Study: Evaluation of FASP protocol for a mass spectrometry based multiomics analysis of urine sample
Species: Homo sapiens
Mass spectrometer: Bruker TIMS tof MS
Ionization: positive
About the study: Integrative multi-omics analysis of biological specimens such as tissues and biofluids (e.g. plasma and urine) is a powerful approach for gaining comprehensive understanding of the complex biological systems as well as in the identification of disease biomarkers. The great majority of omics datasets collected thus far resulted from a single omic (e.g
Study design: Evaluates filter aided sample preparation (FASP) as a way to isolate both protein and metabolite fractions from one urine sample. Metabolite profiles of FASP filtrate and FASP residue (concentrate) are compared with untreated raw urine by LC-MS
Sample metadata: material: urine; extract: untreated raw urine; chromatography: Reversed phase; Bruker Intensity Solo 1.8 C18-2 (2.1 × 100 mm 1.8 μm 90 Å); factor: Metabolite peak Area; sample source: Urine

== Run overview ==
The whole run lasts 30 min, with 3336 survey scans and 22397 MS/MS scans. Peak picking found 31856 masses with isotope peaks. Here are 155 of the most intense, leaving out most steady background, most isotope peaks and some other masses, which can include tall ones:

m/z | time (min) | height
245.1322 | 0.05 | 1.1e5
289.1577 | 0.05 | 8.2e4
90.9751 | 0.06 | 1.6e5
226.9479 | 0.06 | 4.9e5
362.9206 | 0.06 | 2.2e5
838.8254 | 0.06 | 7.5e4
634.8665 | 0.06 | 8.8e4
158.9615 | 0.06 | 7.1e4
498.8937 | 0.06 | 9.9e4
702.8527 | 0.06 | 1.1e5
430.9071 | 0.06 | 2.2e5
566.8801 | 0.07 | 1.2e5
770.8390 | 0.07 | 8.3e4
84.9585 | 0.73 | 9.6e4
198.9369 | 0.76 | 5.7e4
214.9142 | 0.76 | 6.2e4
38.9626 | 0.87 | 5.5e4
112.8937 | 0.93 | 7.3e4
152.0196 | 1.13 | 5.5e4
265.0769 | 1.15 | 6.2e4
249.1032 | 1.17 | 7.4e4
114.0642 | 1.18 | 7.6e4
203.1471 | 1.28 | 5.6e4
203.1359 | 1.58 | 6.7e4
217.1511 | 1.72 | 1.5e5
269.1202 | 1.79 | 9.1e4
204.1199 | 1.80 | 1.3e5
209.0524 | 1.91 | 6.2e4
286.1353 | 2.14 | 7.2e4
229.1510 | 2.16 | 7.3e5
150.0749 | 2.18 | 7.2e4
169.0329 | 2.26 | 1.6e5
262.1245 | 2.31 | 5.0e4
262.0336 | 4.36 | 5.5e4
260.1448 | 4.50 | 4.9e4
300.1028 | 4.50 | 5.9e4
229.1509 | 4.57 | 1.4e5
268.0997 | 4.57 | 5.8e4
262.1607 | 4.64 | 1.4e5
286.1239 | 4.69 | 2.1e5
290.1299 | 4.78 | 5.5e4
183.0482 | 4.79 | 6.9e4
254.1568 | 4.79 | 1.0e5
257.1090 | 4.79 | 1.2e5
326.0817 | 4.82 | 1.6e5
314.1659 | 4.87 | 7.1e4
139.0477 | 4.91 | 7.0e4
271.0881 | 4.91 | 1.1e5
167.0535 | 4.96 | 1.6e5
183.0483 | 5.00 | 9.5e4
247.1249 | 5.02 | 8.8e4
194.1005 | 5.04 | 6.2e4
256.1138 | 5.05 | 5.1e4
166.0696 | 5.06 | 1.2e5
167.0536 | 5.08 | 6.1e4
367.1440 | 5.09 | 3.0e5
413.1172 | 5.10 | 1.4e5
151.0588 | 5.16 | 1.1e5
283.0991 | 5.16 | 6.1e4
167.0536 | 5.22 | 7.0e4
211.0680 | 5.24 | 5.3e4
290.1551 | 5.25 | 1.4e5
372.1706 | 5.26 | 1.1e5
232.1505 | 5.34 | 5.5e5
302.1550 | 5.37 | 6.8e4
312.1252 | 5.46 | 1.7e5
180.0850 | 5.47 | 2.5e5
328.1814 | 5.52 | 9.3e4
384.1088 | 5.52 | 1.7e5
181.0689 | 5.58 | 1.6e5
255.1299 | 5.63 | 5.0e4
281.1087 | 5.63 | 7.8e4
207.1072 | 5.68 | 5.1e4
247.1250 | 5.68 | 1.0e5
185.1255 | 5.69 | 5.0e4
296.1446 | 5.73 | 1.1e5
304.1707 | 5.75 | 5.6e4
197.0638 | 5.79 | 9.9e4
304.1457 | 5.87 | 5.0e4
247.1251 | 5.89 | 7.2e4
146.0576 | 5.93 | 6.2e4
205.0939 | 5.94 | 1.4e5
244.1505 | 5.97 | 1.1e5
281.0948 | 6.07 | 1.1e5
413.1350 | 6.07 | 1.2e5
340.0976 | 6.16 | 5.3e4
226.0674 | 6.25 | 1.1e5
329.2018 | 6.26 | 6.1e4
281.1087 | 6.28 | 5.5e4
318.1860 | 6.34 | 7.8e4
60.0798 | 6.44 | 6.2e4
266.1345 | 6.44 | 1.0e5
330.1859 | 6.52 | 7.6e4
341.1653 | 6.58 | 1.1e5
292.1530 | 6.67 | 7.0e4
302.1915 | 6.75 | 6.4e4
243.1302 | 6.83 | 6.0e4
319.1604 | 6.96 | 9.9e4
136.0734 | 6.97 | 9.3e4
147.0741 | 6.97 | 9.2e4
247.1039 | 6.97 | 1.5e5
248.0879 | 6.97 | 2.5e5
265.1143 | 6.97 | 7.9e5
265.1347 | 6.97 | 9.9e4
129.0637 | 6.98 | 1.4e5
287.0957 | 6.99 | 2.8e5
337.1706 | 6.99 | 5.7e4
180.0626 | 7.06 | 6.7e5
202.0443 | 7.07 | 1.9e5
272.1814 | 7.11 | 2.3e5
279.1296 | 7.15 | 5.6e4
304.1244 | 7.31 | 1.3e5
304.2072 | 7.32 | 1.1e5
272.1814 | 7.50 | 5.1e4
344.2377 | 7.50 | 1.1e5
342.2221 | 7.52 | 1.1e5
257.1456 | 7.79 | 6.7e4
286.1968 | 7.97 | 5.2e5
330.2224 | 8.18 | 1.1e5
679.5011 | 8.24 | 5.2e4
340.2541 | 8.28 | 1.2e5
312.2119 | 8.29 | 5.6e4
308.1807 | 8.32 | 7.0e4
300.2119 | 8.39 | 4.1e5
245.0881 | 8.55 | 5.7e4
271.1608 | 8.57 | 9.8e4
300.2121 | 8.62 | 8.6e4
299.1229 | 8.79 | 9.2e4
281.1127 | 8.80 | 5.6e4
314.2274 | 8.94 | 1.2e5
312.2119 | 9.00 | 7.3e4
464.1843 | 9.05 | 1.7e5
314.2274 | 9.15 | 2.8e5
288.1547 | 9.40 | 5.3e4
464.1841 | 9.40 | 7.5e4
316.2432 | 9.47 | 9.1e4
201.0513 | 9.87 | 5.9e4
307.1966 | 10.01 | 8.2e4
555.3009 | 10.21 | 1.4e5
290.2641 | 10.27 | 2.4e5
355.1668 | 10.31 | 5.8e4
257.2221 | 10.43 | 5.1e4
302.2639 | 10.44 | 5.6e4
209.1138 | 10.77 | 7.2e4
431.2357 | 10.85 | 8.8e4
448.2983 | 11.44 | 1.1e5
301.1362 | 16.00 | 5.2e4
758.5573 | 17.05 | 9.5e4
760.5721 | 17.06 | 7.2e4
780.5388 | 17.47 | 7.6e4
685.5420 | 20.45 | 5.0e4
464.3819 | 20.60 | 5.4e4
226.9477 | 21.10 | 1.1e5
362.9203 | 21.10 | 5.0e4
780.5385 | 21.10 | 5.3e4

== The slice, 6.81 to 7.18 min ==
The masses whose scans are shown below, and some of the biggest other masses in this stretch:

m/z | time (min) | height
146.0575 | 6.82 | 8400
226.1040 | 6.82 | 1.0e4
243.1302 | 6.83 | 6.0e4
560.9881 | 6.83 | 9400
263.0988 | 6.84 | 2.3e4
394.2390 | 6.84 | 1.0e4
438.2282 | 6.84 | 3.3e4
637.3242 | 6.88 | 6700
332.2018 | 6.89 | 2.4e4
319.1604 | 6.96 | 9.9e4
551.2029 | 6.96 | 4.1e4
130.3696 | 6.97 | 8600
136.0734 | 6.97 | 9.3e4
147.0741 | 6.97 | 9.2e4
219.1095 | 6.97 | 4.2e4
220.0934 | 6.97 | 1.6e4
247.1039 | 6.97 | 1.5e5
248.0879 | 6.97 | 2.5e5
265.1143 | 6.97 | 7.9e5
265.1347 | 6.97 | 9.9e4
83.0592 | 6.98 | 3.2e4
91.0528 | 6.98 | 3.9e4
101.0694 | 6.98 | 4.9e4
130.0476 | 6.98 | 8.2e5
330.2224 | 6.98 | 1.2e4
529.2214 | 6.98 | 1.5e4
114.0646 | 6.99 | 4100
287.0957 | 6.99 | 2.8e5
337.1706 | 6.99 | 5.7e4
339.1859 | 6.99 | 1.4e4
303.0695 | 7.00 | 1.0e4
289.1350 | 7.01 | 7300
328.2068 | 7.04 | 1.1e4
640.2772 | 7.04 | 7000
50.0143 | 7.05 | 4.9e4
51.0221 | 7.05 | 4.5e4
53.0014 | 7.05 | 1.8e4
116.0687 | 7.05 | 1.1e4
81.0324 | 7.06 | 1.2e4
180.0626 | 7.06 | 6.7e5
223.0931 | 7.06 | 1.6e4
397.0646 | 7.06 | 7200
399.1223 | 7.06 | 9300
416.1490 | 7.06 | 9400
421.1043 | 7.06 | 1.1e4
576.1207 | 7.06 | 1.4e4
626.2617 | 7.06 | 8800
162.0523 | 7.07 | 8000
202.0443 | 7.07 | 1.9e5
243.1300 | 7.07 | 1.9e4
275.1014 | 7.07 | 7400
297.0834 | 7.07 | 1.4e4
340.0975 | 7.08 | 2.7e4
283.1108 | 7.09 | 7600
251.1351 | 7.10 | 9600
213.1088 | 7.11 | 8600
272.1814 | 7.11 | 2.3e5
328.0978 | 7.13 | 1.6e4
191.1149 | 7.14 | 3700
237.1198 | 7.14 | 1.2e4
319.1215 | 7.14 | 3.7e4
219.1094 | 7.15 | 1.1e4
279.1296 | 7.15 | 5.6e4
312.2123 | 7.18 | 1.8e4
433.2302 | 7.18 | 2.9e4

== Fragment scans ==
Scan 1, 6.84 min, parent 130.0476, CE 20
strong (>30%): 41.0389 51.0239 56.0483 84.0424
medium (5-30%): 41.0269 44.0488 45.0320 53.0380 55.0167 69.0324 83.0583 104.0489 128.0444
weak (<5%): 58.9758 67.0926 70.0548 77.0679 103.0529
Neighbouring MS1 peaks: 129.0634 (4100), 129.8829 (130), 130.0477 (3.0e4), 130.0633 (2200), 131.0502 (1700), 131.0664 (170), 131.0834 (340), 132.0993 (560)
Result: Ion formula C5H8NO3+; adduct and structure open. May be an in-source fragment.
Peaks:
41.0389 C3H5+
44.0488 C2H6N+
45.0320 C2H5O+
51.0239 C4H3+
53.0380 C4H5+
55.0167 C3H3O+
56.0483 C3H6N+
69.0324 C4H5O+
84.0424 C4H6NO+

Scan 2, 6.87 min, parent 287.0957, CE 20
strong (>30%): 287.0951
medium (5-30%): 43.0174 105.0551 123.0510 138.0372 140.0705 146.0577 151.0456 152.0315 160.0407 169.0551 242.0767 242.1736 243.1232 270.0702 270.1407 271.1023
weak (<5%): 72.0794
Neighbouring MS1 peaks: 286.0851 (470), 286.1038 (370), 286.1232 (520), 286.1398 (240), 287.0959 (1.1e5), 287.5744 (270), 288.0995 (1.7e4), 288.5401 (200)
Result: Phenylacetylglutamine, NC(=O)CCC(NC(=O)Cc1ccccc1)C(=O)O or a close isomer (C13H16N2O4, [M+Na]+). This scan alone may not settle the call.
Structure candidates for C13H16N2O4 [M+Na]+, most likely first:
0.39 Phenylacetylglutamine, NC(=O)CCC(NC(=O)Cc1ccccc1)C(=O)O
0.61 not listed
Peaks:
43.0174 C2H3O+
72.0794 C4H10N+
105.0551 C4H9O3+
123.0510 C4H8N2NaO+
140.0705 C7H10NO2+
151.0456 C5H8N2NaO2+
242.0767 C12H13NNaO3+
270.0702 C13H13NNaO4+

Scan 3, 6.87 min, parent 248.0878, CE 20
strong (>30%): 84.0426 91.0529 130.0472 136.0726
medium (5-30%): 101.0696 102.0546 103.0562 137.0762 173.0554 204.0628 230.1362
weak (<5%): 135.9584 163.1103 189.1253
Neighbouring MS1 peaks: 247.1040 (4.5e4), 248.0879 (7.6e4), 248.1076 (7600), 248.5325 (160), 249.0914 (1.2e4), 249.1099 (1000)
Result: Ion formula probably C13H14NO4+. This ion alone may not settle the call.

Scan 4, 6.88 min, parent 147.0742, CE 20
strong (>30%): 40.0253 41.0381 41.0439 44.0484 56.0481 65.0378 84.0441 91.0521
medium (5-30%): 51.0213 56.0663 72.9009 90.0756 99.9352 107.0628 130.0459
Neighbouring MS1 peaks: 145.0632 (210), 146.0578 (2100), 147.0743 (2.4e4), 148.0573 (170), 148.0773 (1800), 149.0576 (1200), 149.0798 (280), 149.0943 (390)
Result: Ion formula probably C5H11N2O3+. Class: Carboxylic acids and derivatives.
Structure candidates, most likely first:
0.13 Glutamine, NC(=O)CCC(N)C(=O)O as [M+H]+
0.05 Pyroglutamic acid, O=C1CCC(C(=O)O)N1 as [M+NH4]+
0.82 not listed
Peaks:
41.0381 C3H5+
44.0484 C2H6N+
51.0213 C4H3+
56.0481 C3H6N+
84.0441 C4H6NO+

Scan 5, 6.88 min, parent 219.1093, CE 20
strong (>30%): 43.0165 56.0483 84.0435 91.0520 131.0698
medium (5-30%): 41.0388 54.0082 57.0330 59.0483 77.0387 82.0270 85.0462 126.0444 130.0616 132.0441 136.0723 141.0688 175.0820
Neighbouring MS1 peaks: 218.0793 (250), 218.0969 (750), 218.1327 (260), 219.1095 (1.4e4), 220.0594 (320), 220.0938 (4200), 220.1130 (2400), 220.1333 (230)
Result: Ion C12H15N2O2+, likely [M+H]+ of C12H14N2O2; structure open. This scan alone may not settle the call.
Peaks:
41.0388 C3H5+
43.0165 C2H3O+
56.0483 C3H6N+
57.0330 C3H5O+
59.0483 C3H7O+
77.0387 C6H5+
82.0270 C4H4NO+
84.0435 C4H6NO+
91.0520 C7H7+
132.0441 C8H6NO+
141.0688 C11H9+

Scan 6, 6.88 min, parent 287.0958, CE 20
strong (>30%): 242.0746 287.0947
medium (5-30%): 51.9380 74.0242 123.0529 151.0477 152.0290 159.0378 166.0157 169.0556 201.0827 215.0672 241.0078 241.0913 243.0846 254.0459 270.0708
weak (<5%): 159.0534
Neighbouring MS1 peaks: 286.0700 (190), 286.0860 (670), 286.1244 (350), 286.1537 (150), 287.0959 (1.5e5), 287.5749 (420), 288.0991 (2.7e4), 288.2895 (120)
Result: Losses from the precursor: NH3 to 270.0708, CH3NO to 242.0746, CH2O2 to 241.0913. Small ions: 74.0242 C2H4NO2+. Formula: undetermined. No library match.

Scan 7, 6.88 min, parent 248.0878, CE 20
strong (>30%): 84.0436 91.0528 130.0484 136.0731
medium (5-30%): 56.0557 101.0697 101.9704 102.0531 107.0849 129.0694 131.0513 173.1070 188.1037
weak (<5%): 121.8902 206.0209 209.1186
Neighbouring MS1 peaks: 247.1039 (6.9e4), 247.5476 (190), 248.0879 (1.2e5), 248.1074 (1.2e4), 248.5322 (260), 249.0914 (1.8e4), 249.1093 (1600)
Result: [M+H-H2O]+ of C13H15NO5; a weak lead is N-Phenylacetylglutamic acid, O=C(O)CCC(NC(=O)Cc1ccccc1)C(=O)O or something close to it.
Structure candidates for C13H15NO5 [M+H-H2O]+, most likely first:
0.43 N-Phenylacetylglutamic acid, O=C(O)CCC(NC(=O)Cc1ccccc1)C(=O)O
0.57 not listed
Peaks:
84.0436 C4H6NO+
91.0528 C7H7+
102.0531 C4H8NO2+
107.0849 C8H11+
129.0694 C10H9+
130.0484 C5H8NO3+

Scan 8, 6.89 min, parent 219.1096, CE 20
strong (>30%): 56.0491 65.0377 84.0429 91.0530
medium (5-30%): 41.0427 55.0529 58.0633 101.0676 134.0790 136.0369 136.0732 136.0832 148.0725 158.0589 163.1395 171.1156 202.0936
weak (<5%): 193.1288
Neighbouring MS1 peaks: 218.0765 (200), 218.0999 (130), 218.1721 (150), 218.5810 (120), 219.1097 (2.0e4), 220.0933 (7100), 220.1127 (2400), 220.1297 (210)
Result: Ion C12H15N2O2+, likely [M+H]+ of C12H14N2O2; structure open. This scan alone may not settle the call.
Peaks:
55.0529 C4H7+
56.0491 C3H6N+
58.0633 C3H8N+
65.0377 C5H5+
84.0429 C4H6NO+
91.0530 C7H7+
136.0369 C7H6NO2+
136.0732 C8H10NO+
158.0589 C10H8NO+

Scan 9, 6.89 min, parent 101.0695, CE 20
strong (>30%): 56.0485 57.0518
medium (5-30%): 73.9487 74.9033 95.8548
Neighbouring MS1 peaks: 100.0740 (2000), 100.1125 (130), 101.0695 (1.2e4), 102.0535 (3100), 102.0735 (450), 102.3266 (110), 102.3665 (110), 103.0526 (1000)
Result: Ion formula C4H9N2O+; adduct and structure open. This scan alone may not settle the call. Much of the strong signal is not assigned to this ion.

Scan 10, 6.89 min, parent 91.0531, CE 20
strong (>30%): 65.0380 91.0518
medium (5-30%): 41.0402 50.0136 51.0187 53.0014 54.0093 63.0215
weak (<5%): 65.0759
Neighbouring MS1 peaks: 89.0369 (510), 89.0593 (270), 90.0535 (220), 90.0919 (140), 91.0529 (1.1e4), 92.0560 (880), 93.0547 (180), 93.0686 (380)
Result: Appears at about the same time as scan 7, whose fragments include this mass, so it may be a piece formed before the scan. From this scan alone: Ion formula C7H7+; adduct and structure open. This scan alone may not settle the call.
Peaks:
41.0402 C3H5+
63.0215 C5H3+
65.0380 C5H5+

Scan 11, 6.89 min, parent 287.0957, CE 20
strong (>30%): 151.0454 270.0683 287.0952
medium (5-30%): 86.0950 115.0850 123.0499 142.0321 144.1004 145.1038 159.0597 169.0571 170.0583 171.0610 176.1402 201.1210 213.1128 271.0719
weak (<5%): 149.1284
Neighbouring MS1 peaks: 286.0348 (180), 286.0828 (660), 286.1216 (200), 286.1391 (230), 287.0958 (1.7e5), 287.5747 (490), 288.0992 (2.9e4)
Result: Phenylacetylglutamine, NC(=O)CCC(NC(=O)Cc1ccccc1)C(=O)O or a close isomer (C13H16N2O4, [M+Na]+). Class: Carboxylic acids and derivatives. This scan alone may not settle the call.
Structure candidates for C13H16N2O4 [M+Na]+, most likely first:
0.39 Phenylacetylglutamine, NC(=O)CCC(NC(=O)Cc1ccccc1)C(=O)O
0.61 not listed
Peaks:
86.0950 C5H12N+
115.0850 C5H11N2O+
144.1004 C7H14NO2+
151.0454 C5H8N2NaO2+
169.0571 C5H10N2NaO3+
171.0610 C6H12NaO4+

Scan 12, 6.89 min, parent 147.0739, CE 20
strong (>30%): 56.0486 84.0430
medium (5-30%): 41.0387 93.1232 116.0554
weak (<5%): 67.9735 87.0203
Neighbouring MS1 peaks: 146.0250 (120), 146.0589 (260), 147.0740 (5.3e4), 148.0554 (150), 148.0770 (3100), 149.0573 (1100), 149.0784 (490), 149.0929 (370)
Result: [M+H]+ of C5H10N2O3, probably Glutamine, NC(=O)CCC(N)C(=O)O. Class: Carboxylic acids and derivatives.
Structure candidates for C5H10N2O3 [M+H]+, most likely first:
0.87 Glutamine, NC(=O)CCC(N)C(=O)O
0.13 not listed
Peaks:
41.0387 C3H5+
56.0486 C3H6N+
84.0430 C4H6NO+

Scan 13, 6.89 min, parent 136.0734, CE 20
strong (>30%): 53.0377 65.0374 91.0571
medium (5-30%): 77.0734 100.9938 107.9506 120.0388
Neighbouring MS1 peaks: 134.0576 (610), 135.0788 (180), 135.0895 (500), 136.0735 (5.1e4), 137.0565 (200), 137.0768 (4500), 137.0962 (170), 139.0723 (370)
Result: Ion formula C8H10NO+; adduct and structure open. This scan alone may not settle the call.
Peaks:
53.0377 C4H5+
65.0374 C5H5+

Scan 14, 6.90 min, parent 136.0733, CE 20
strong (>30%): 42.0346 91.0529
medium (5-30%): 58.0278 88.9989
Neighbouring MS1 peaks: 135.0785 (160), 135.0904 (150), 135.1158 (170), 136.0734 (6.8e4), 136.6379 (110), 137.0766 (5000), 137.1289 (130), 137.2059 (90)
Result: Ion formula C8H10NO+; adduct and structure open. This scan alone may not settle the call.
Peaks:
42.0346 C2H4N+
58.0278 C2H4NO+
91.0529 C7H7+

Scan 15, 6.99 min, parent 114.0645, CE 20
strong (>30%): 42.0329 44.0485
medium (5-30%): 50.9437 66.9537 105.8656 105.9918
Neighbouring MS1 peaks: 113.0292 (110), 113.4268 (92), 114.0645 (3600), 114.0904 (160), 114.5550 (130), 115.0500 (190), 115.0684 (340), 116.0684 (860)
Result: Tentatively Creatinine, CN1CC(=O)NC1=N (C4H7N3O, [M+H]+).
Structure candidates for C4H7N3O [M+H]+, most likely first:
0.61 Creatinine, CN1CC(=O)NC1=N
0.39 not listed
Peaks:
42.0329 C2H4N+
44.0485 C2H6N+

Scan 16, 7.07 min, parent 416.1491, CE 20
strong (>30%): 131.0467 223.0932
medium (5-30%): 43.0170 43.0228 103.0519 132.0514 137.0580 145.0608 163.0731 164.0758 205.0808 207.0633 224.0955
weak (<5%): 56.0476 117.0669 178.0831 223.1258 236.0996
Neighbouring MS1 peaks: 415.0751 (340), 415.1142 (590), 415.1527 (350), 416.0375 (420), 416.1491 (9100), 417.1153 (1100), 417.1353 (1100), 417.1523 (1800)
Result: Ion C18H26NO10+, likely [M+NH4]+ of C18H22O10; structure open. Class: Organooxygen compounds. This scan alone may not settle the call.
Structure candidates for C18H22O10 [M+NH4]+, most likely first:
0.22 COc1cc(CC2CCC(=O)O2)ccc1OC1OC(C(=O)O)C(O)C(O)C1O
0.07 COc1ccc(CC2CCC(=O)O2)cc1OC1OC(C(=O)O)C(O)C(O)C1O
0.71 not listed
Peaks:
43.0170 C2H3O+
103.0519 C8H7+
131.0467 C9H7O+
137.0580 C8H9O2+
163.0731 C10H11O2+
207.0633 C11H11O4+
223.0932 C12H15O4+

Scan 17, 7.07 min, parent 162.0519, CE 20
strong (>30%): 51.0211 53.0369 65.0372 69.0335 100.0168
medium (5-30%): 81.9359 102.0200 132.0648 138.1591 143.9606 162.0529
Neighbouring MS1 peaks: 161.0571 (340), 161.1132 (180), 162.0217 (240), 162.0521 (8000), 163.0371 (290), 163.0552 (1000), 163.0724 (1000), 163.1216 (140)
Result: Ion formula probably C9H8NO2+. This scan alone may not settle the call.
Peaks:
51.0211 C4H3+
53.0369 C4H5+
65.0372 C5H5+
69.0335 C4H5O+
162.0529 precursor

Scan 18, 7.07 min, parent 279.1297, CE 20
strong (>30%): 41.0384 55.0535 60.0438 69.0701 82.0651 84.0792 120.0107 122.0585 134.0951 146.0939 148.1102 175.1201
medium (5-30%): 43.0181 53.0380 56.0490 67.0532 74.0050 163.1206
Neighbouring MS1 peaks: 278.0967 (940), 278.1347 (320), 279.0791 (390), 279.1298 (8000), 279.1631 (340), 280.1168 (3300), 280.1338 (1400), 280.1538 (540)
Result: Ion formula probably C12H20N2NaO4+. This ion alone may not settle the call.
Peaks:
41.0384 C3H5+
43.0181 C2H3O+
53.0380 C4H5+
55.0535 C4H7+
56.0490 C3H6N+
60.0438 C2H6NO+
69.0701 C5H9+
82.0651 C5H8N+
84.0792 C5H10N+

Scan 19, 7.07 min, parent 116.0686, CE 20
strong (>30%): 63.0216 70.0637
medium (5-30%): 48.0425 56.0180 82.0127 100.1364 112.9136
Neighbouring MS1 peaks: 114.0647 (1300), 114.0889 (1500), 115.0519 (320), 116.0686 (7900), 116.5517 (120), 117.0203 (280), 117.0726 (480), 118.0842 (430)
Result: Ion formula C5H10NO2+; adduct and structure open. This scan alone may not settle the call.
Structure candidates for C5H9NO2 [M+H]+, most likely first:
0.23 Proline, O=C(O)C1CCCN1
0.04 Allylglycine, C=CCC(N)C(=O)O
0.73 not listed
Peaks:
48.0425 CH6NO+
63.0216 C5H3+
70.0637 C4H8N+

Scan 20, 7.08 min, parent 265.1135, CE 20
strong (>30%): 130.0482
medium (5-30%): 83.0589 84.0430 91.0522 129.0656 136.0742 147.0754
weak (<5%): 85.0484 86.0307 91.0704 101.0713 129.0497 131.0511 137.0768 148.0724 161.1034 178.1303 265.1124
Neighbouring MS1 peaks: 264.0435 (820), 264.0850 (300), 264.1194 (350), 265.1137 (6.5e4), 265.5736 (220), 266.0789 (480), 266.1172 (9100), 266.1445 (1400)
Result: This mass peaks at the same time as that of scan 2, and the two masses fit one molecule, C13H16N2O4, as [M+Na]+ there and [M+H]+ here. [M+H]+ of C13H16N2O4, probably Phenylacetylglutamine, NC(=O)CCC(NC(=O)Cc1ccccc1)C(=O)O. Class: Carboxylic acids and derivatives.
Structure candidates for C13H16N2O4 [M+H]+, most likely first:
0.88 Phenylacetylglutamine, NC(=O)CCC(NC(=O)Cc1ccccc1)C(=O)O
0.12 not listed
Peaks:
83.0589 C4H7N2+
84.0430 C4H6NO+
91.0522 C7H7+ benzyl/tropylium
129.0656 C5H9N2O2+
130.0482 C5H8NO3+ (piece *C(CCC(N)=O)C(=O)O)
136.0742 C8H10NO+ (piece *NC(=O)Cc1ccccc1)
147.0754 C5H11N2O3+ (piece *NC(CCC(N)=O)C(=O)O)

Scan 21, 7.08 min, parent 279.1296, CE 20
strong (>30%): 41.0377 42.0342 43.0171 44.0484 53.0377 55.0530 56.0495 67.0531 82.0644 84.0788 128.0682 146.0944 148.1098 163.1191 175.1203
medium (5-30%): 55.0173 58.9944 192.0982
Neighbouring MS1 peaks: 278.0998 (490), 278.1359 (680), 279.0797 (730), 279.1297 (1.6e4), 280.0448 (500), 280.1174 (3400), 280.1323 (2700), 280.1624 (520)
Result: Small ions: 84.0788 C5H10N+, 56.0495 C3H6N+, 55.0530 C4H7+, 55.0173 C3H3O+, 44.0484 C2H6N+, 43.0171 C2H3O+, 42.0342 C2H4N+, 41.0377 C3H5+. Formula: undetermined. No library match.

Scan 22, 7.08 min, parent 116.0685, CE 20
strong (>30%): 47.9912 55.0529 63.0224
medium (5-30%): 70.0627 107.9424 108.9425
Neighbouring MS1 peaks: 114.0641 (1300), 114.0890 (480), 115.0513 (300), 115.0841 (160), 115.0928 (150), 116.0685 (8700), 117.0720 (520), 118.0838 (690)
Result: Ion formula C5H10NO2+; adduct and structure open. Class: Carboxylic acids and derivatives. This scan alone may not settle the call.
Peaks:
55.0529 C4H7+
63.0224 C5H3+

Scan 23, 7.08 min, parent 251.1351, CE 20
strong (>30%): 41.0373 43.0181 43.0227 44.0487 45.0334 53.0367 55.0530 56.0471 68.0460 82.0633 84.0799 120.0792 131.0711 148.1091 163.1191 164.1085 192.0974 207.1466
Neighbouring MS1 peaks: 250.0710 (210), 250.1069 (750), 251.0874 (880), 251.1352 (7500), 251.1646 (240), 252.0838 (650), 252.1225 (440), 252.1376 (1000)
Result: [M+H]+ of C13H18N2O3; a weak lead is COc1cc(C=CC(=O)NCCCN)ccc1O or something close to it. Class: Cinnamic acids and derivatives. This scan alone may not settle the call.
Structure candidates for C13H18N2O3 [M+H]+, most likely first:
0.34 COc1cc(C=CC(=O)NCCCN)ccc1O
0.66 not listed
Peaks:
41.0373 C3H5+
43.0181 C2H3O+
44.0487 C2H6N+
45.0334 C2H5O+
53.0367 C4H5+
55.0530 C4H7+
82.0633 C5H8N+
84.0799 C5H10N+
120.0792 C8H10N+
131.0711 C6H11O3+
207.1466 C12H19N2O+

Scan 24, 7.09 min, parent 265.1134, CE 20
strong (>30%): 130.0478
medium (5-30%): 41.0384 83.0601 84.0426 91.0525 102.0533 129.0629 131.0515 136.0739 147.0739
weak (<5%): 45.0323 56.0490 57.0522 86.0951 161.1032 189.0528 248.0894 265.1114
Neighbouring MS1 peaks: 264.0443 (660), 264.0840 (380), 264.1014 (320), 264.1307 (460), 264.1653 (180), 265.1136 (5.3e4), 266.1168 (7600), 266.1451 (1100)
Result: This mass peaks at the same time as that of scan 2, and the two masses fit one molecule, C13H16N2O4, as [M+Na]+ there and [M+H]+ here. [M+H]+ of C13H16N2O4, probably Phenylacetylglutamine, NC(=O)CCC(NC(=O)Cc1ccccc1)C(=O)O. Class: Carboxylic acids and derivatives.
Structure candidates for C13H16N2O4 [M+H]+, most likely first:
0.88 Phenylacetylglutamine, NC(=O)CCC(NC(=O)Cc1ccccc1)C(=O)O
0.12 not listed
Peaks:
41.0384 C3H5+
83.0601 C4H7N2+
84.0426 C4H6NO+
91.0525 C7H7+ benzyl/tropylium
102.0533 C4H8NO2+
130.0478 C5H8NO3+ (piece *C(CCC(N)=O)C(=O)O)
136.0739 C8H10NO+ (piece *NC(=O)Cc1ccccc1)
147.0739 C5H11N2O3+ (piece *NC(CCC(N)=O)C(=O)O)

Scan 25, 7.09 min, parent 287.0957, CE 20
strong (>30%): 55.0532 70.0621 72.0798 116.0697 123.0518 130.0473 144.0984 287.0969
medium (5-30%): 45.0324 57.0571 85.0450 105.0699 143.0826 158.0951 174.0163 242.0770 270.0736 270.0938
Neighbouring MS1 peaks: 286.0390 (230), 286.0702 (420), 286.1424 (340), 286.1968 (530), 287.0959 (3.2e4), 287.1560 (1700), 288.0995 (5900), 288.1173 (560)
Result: [M+Na]+ of C13H16N2O4, probably Phenylacetylglutamine, NC(=O)CCC(NC(=O)Cc1ccccc1)C(=O)O. Class: Carboxylic acids and derivatives. This ion alone may not settle the call.
Peaks:
45.0324 C2H5O+
55.0532 C4H7+
72.0798 C4H10N+
105.0699 C8H9+
116.0697 C5H10NO2+
123.0518 C4H8N2NaO+
242.0770 C12H13NNaO3+
270.0736 C13H13NNaO4+
287.0969 precursor

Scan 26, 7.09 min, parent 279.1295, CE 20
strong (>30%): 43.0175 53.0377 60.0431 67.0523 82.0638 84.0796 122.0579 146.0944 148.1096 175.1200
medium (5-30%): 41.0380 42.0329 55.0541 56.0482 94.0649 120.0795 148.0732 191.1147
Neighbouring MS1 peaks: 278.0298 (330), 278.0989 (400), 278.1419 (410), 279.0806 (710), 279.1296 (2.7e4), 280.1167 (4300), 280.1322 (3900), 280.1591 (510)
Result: Small ions: 84.0796 C5H10N+, 60.0431 C2H6NO+, 56.0482 C3H6N+, 55.0541 C4H7+, 43.0175 C2H3O+, 42.0329 C2H4N+, 41.0380 C3H5+. Ranked ion formulas (unconfirmed): C14H19N2O4+ 0.14. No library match.

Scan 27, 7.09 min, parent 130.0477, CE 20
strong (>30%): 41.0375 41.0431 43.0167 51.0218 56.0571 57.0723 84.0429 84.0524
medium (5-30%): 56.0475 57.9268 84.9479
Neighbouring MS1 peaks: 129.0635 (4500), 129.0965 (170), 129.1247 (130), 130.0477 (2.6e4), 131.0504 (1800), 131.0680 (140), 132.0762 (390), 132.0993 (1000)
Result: Ion C5H8NO3+, likely [M+H]+ of C5H7NO3; structure open. This scan alone may not settle the call.
Structure candidates for C5H7NO3 [M+H]+, most likely first:
0.23 Pyroglutamic acid, O=C1CCC(C(=O)O)N1
0.10 4-hydroxy-2,3-dihydro-1H-pyrrole-2-carboxylic acid, O=C(O)C1CC(O)=CN1
0.06 3,6-dihydro-2H-oxazine-6-carboxylic acid, O=C(O)C1C=CCNO1
0.03 6-oxa-1-azabicyclo[3.1.0]hexane-2-carboxylic acid, O=C(O)C1CCC2ON21
0.03 2-amino-3-oxopent-4-enoic acid, C=CC(=O)C(N)C(=O)O
0.55 not listed
Peaks:
41.0375 C3H5+
43.0167 C2H3O+
51.0218 C4H3+
56.0475 C3H6N+
84.0429 C4H6NO+

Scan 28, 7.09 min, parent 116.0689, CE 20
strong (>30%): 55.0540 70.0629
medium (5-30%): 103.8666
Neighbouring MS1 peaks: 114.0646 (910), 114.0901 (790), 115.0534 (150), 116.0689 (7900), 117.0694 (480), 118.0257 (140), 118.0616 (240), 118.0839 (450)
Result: Ion formula probably C5H10NO2+.
Structure candidates for C5H9NO2 [M+H]+, most likely first:
0.30 Proline, O=C(O)C1CCCN1
0.70 not listed
Peaks:
55.0540 C4H7+
70.0629 C4H8N+

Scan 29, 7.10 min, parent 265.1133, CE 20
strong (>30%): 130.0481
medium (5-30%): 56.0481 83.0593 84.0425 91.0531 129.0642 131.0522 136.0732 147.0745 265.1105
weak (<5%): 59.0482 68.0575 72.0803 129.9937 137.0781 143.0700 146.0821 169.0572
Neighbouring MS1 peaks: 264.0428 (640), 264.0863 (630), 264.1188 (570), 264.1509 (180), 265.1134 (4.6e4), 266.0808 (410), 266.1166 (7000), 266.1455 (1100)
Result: This mass peaks at the same time as that of scan 2, and together they fit one molecule, C13H16N2O4, as [M+Na]+ there and [M+H]+ here. [M+H]+ of C13H16N2O4, probably Phenylacetylglutamine, NC(=O)CCC(NC(=O)Cc1ccccc1)C(=O)O. Class: Carboxylic acids and derivatives.
Structure candidates for C13H16N2O4 [M+H]+, most likely first:
0.88 Phenylacetylglutamine, NC(=O)CCC(NC(=O)Cc1ccccc1)C(=O)O
0.12 not listed
Peaks:
56.0481 C3H6N+
83.0593 C4H7N2+
84.0425 C4H6NO+
91.0531 C7H7+ benzyl/tropylium
129.0642 C5H9N2O2+
130.0481 C5H8NO3+ (piece *C(CCC(N)=O)C(=O)O)
136.0732 C8H10NO+ (piece *NC(=O)Cc1ccccc1)
147.0745 C5H11N2O3+ (piece *NC(CCC(N)=O)C(=O)O)

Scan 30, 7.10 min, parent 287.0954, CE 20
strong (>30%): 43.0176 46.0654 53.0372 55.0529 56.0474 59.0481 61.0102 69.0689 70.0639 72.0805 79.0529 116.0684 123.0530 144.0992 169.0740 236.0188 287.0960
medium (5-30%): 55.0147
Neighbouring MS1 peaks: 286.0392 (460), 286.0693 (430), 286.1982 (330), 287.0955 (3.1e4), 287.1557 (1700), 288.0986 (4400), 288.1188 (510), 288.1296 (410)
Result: Small ions: 116.0684 C5H10NO2+, 72.0805 C4H10N+, 70.0639 C4H8N+, 69.0689 C5H9+, 59.0481 C3H7O+, 56.0474 C3H6N+, 55.0529 C4H7+, 46.0654 C2H8N+, 43.0176 C2H3O+. Ranked ion formulas (unconfirmed): C8H16N4NaO6+ 0.27. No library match.

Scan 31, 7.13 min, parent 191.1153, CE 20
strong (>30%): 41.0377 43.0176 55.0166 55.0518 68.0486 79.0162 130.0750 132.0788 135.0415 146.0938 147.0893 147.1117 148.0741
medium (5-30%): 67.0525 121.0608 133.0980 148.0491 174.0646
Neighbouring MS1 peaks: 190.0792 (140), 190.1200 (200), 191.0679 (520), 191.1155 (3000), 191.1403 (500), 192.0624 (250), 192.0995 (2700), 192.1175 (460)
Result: Losses from the precursor: CH3NO to 146.0938. Small ions: 55.0166 C3H3O+, 43.0176 C2H3O+, 41.0377 C3H5+. Ranked ion formulas (unconfirmed): C11H15N2O+ 0.25. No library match.

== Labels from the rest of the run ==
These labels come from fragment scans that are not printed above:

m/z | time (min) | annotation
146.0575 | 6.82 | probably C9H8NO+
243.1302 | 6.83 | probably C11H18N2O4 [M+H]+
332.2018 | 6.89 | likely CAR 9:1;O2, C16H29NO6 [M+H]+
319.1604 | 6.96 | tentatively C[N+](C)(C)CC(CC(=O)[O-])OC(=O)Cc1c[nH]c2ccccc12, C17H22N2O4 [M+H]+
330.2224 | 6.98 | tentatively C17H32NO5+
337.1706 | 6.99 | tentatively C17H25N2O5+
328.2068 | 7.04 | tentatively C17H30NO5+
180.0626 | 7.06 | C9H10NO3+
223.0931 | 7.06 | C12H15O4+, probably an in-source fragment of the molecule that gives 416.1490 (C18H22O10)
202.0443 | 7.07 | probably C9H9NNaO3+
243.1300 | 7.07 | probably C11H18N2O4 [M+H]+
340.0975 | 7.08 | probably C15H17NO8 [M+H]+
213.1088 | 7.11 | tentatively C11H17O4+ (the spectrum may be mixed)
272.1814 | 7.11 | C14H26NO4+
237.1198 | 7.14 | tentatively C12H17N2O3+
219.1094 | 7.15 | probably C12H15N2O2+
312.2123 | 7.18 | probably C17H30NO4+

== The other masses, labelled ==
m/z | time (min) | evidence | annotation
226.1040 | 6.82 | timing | probably [M+H-NH3]+ of the molecule that gives 243.1302 (C11H18N2O4)
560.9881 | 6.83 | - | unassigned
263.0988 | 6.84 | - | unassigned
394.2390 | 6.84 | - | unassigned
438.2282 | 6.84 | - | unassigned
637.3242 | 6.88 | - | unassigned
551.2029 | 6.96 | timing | probably [2M+Na]+ of the molecule that gives 265.1143 (likely Phenylacetylglutamine)
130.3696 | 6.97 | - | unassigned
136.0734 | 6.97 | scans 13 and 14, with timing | C8H10NO+, probably an in-source fragment of the molecule that gives 265.1143 (likely Phenylacetylglutamine)
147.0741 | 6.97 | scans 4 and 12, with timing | likely Glutamine, C5H10N2O3 [M+H]+, though it may just be an in-source fragment of the molecule that gives 265.1143 (likely Phenylacetylglutamine)
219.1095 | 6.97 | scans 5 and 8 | probably C12H14N2O2 [M+H]+
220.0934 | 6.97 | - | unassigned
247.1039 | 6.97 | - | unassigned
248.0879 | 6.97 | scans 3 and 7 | tentatively N-Phenylacetylglutamic acid or an isomer, C13H15NO5 [M+H-H2O]+
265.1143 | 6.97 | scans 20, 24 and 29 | likely Phenylacetylglutamine, C13H16N2O4 [M+H]+
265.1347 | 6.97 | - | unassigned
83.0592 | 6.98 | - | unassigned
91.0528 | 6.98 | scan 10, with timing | C7H7+, probably an in-source fragment of the molecule that gives 248.0879 (tentatively N-Phenylacetylglutamic acid or an isomer)
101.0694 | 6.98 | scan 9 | probably C4H9N2O+ (the spectrum may be mixed)
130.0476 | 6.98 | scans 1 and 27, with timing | C5H8NO3+, probably an in-source fragment of the molecule that gives 265.1143 (likely Phenylacetylglutamine)
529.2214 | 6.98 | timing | probably [2M+H]+ of the molecule that gives 265.1143 (likely Phenylacetylglutamine)
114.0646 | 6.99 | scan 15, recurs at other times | tentatively Creatinine, C4H7N3O [M+H]+ (perhaps background, or a peak's tail)
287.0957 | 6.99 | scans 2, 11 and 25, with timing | probably [M+Na]+ of the molecule that gives 265.1143 (likely Phenylacetylglutamine)
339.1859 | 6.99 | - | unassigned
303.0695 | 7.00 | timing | probably [M+K]+ of the molecule that gives 265.1143 (likely Phenylacetylglutamine)
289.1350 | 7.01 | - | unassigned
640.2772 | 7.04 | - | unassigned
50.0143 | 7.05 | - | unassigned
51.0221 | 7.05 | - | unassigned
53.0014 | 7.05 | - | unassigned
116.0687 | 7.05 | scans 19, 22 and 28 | probably C5H10NO2+
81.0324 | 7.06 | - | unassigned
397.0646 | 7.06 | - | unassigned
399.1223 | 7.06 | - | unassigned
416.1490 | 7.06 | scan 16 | probably C18H22O10 [M+NH4]+
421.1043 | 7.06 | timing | probably [M+Na]+ of the molecule that gives 416.1490 (C18H22O10)
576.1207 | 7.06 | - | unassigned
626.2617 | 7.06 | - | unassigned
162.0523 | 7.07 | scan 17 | tentatively C9H8NO2+
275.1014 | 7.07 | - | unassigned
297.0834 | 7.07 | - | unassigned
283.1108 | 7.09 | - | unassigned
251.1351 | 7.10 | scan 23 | tentatively COc1cc(C=CC(=O)NCCCN)ccc1O or an isomer, C13H18N2O3 [M+H]+
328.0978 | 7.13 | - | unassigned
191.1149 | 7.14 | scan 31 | unassigned
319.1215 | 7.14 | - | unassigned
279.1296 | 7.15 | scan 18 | tentatively C12H20N2NaO4+
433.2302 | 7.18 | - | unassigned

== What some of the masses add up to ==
- At 6.83 min, 2 masses probably come from one molecule, C11H18N2O4: 243.1302 [M+H]+ and 226.1040 [M+H-NH3]+.
- At 6.97 min, 7 masses probably come from one molecule, likely Phenylacetylglutamine (C13H16N2O4): 265.1143 [M+H]+, 287.0957 [M+Na]+, 303.0695 [M+K]+, 529.2214 [2M+H]+, 551.2029 [2M+Na]+, 130.0476 fragment and 136.0734 fragment.
- At 6.97 min, 2 masses probably come from one molecule, tentatively N-Phenylacetylglutamic acid or an isomer (C13H15NO5): 248.0879 [M+H-H2O]+ and 91.0528 fragment.
- At 7.06 min, 3 masses probably come from one molecule, C18H22O10: 416.1490 [M+NH4]+, 421.1043 [M+Na]+ and 223.0931 fragment.